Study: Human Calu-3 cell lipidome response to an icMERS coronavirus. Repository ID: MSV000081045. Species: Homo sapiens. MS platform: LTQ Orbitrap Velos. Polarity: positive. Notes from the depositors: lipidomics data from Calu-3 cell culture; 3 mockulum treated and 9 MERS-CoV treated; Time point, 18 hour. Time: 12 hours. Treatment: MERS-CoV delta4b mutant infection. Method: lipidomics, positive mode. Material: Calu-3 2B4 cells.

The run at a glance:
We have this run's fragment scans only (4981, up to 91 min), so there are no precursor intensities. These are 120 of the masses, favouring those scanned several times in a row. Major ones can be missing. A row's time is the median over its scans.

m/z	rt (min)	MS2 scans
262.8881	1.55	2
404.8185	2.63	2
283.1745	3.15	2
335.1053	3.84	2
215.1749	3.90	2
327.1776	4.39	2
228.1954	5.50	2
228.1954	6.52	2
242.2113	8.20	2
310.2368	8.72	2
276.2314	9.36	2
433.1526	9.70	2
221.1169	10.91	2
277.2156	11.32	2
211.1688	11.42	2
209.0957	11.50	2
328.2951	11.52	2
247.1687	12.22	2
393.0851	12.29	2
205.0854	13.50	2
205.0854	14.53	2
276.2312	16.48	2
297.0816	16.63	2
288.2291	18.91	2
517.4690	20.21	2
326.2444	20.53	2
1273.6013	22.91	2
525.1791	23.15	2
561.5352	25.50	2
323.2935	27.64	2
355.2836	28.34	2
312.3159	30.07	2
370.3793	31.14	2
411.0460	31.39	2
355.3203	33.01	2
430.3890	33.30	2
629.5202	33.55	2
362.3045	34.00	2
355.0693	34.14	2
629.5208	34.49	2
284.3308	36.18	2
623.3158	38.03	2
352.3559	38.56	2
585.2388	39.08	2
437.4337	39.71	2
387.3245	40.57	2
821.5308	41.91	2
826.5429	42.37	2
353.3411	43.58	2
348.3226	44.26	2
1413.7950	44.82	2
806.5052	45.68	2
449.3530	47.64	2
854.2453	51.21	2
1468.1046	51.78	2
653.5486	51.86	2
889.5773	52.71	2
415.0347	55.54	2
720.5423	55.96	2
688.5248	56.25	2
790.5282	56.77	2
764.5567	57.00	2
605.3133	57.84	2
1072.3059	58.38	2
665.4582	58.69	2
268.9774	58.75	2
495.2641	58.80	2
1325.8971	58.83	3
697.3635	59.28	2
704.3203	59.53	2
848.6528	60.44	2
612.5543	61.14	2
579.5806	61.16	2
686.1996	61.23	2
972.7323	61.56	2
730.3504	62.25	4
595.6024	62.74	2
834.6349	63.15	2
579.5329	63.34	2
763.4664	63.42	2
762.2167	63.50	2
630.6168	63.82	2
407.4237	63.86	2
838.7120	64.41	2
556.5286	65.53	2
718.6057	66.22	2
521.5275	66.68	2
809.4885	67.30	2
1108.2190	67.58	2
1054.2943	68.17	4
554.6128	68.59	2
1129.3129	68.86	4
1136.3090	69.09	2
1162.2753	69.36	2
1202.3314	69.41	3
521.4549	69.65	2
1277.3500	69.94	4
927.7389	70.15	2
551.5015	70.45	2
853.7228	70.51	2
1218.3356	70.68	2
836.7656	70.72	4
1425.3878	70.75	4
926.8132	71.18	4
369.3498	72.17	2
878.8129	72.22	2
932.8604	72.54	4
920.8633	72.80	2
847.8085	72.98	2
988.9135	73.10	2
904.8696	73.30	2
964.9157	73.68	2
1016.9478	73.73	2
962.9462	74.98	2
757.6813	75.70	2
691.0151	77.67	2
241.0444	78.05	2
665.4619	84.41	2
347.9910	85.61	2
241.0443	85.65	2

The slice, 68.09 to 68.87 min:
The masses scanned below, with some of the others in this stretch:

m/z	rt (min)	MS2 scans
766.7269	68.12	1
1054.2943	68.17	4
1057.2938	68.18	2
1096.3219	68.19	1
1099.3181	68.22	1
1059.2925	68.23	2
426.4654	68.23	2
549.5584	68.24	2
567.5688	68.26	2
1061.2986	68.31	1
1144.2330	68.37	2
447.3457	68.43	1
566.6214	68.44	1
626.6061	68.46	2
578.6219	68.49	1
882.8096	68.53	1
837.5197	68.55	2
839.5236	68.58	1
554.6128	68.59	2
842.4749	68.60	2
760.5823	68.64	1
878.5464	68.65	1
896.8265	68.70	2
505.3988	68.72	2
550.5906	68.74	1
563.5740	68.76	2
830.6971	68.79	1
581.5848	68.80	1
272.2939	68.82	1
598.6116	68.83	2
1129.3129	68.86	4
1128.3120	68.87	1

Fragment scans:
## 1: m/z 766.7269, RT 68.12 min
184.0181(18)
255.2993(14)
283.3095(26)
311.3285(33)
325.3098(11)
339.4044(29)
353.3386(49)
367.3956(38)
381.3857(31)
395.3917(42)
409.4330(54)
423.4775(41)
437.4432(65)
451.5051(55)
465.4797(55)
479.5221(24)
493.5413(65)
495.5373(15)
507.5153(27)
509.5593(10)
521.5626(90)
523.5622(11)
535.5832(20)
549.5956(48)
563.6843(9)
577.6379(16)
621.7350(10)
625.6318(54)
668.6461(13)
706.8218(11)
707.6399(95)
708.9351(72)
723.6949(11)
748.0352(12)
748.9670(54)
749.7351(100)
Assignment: Ion formula probably C48H96NO5+.

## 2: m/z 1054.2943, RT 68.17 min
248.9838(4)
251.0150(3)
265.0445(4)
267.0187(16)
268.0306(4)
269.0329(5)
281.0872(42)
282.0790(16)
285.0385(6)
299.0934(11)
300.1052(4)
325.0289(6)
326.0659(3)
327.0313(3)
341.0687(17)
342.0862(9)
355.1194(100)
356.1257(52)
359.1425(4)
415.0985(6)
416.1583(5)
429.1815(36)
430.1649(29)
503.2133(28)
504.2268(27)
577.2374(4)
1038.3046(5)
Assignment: Reads as siloxane background ion. A better scan would help confirm this.

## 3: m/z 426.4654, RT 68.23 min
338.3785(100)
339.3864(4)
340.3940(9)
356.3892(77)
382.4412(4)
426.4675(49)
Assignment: Ion formula C28H60NO+; adduct and structure open.
Peak assignments:
m/z 426.4675 precursor
m/z 382.4412 C26H56N+ (loss of C2H4O)
m/z 356.3892 C23H50NO+ (loss of C5H10)
m/z 340.3940 C23H50N+ (loss of C5H10O)
m/z 338.3785 C23H48N+ (loss of C5H12O)

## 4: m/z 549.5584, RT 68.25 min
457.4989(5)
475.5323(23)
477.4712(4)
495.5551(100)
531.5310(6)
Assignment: Ion formula probably C37H73O2+. A better scan would help confirm this. Much of the strong signal is not assigned to this ion.

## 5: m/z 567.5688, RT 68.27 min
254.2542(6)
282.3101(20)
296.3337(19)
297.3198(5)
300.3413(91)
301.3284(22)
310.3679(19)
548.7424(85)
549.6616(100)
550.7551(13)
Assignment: Ion formula probably C37H75O3+. This ion alone may not settle the call.

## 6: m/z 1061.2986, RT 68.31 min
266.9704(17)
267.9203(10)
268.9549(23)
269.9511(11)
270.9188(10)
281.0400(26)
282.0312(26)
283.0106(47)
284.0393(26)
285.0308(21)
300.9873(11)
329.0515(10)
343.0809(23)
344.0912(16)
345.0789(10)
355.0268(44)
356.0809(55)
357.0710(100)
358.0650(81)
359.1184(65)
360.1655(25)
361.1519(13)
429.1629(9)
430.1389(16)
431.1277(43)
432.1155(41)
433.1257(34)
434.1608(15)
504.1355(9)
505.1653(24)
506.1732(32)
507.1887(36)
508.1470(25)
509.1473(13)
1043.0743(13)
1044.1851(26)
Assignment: Reads as siloxane background ion. A better scan would help confirm this.

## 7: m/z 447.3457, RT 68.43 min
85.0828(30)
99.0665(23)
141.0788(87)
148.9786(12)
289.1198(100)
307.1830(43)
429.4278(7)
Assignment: Ion formula probably C28H47O4+. A better scan would help confirm this. Much of the strong signal is not assigned to this ion.

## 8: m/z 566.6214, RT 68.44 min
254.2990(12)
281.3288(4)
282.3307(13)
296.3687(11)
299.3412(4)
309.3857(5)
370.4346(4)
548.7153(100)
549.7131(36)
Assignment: Ion formula C38H80NO+; adduct and structure open. A better scan would help confirm this.

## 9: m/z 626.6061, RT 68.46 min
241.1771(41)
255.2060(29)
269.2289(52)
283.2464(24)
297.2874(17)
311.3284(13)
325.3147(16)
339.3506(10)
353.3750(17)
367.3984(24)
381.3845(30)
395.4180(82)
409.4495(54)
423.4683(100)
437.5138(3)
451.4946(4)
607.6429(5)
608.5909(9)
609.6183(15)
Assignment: Ion formula probably C39H80NO4+. A better scan would help confirm this.

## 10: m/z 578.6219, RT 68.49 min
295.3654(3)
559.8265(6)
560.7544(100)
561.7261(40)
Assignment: Ion formula C39H80NO+; adduct and structure open. A better scan would help confirm this.

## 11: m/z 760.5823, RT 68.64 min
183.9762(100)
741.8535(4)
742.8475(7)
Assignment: Ion formula C42H83NO8P+; adduct and structure open. Class: Glycerophospholipids. A better scan would help confirm this.

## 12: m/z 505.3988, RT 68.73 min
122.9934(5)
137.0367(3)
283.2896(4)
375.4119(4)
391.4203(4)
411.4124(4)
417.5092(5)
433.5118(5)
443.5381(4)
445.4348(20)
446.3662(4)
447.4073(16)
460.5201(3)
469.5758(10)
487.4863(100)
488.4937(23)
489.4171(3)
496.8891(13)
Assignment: Ion formula probably C30H53N2O4+. A better scan would help confirm this.

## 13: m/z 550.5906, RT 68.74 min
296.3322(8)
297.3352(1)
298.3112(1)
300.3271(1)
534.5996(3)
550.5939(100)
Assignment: Ion formula C37H76NO+; adduct and structure open.
Peak assignments:
m/z 550.5939 precursor
m/z 300.3271 C19H42NO+
m/z 298.3112 C19H40NO+
m/z 296.3322 C20H42N+

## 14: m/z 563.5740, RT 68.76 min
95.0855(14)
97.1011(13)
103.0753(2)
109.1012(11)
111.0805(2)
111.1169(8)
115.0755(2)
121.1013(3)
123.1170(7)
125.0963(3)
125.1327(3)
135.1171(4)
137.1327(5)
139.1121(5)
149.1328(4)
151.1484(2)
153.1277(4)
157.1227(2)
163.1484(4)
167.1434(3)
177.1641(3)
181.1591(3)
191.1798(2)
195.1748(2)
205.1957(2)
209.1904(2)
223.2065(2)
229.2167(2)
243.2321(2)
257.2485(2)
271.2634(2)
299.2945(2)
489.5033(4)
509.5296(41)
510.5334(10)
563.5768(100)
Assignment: Ion formula probably C38H75O2+. A better scan would help confirm this.
Peak assignments:
m/z 563.5768 precursor
m/z 509.5296 C34H69O2+ (loss of C4H6)
m/z 489.5033 C34H65O+ (loss of C4H10O)
m/z 257.2485 C16H33O2+
m/z 243.2321 C15H31O2+
m/z 229.2167 C14H29O2+
m/z 209.1904 C14H25O+
m/z 195.1748 C13H23O+
m/z 191.1798 C14H23+
m/z 181.1591 C12H21O+
m/z 177.1641 C13H21+
m/z 167.1434 C11H19O+
m/z 163.1484 C12H19+
m/z 153.1277 C10H17O+
m/z 151.1484 C11H19+
m/z 149.1328 C11H17+
m/z 139.1121 C9H15O+
m/z 137.1327 C10H17+
m/z 135.1171 C10H15+
m/z 125.1327 C9H17+
m/z 125.0963 C8H13O+
m/z 123.1170 C9H15+
m/z 121.1013 C9H13+
m/z 111.1169 C8H15+
m/z 111.0805 C7H11O+
m/z 109.1012 C8H13+
m/z 103.0753 C5H11O2+
m/z 97.1011 C7H13+
m/z 95.0855 C7H11+

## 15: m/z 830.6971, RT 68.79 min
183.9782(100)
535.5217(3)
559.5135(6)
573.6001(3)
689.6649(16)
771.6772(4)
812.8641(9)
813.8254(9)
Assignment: Ion formula probably C48H97NO7P+. A better scan would help confirm this.

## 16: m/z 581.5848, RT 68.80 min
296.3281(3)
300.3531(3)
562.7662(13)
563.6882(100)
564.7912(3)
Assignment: Reads as inorganic or metal-containing ion.

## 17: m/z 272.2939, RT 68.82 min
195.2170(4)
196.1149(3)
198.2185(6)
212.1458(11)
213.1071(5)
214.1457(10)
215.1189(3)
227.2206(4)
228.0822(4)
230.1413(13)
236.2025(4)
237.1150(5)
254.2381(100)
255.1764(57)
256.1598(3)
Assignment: Ion formula C17H38NO+; adduct and structure open. A better scan would help confirm this. Much of the strong signal is not assigned to this ion.

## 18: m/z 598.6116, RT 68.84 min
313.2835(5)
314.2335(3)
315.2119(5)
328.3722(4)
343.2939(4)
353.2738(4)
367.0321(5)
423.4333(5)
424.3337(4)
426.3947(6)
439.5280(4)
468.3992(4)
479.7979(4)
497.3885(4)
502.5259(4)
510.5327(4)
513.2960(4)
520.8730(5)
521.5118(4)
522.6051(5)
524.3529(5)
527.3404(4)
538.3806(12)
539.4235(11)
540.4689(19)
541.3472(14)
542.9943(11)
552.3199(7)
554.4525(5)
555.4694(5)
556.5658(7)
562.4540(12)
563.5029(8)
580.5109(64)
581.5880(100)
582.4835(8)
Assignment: Ion formula probably C38H80NO3+.

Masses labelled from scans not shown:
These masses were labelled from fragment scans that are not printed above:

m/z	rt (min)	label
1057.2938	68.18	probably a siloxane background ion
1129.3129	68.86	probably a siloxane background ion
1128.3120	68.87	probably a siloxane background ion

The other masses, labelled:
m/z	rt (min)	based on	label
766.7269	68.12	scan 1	tentatively C48H96NO5+
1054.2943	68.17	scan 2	probably a siloxane background ion
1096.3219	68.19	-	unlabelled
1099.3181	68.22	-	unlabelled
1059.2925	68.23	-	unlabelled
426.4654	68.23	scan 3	C28H60NO+
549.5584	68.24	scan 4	tentatively C37H73O2+ (the spectrum may be mixed)
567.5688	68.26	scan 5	tentatively C37H75O3+
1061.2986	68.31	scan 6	probably a siloxane background ion
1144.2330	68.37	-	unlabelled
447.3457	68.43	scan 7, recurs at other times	tentatively C28H47O4+ (the spectrum may be mixed) (perhaps background, or a peak's tail)
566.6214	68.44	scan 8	probably C38H80NO+
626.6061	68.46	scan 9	tentatively C39H80NO4+
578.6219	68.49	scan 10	probably C39H80NO+
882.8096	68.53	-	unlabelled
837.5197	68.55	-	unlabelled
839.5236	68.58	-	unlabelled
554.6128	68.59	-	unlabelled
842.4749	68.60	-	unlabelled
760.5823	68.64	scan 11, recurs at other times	probably C42H83NO8P+ (perhaps background, or a peak's tail)
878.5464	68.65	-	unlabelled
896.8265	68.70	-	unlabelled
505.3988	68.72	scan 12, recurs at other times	tentatively C30H53N2O4+ (perhaps background, or a peak's tail)
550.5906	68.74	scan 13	C37H76NO+
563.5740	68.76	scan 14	tentatively C38H75O2+
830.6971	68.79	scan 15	tentatively C48H97NO7P+
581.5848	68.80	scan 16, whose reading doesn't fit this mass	unlabelled
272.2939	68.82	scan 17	probably C17H38NO+ (the spectrum may be mixed)
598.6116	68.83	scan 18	tentatively C38H80NO3+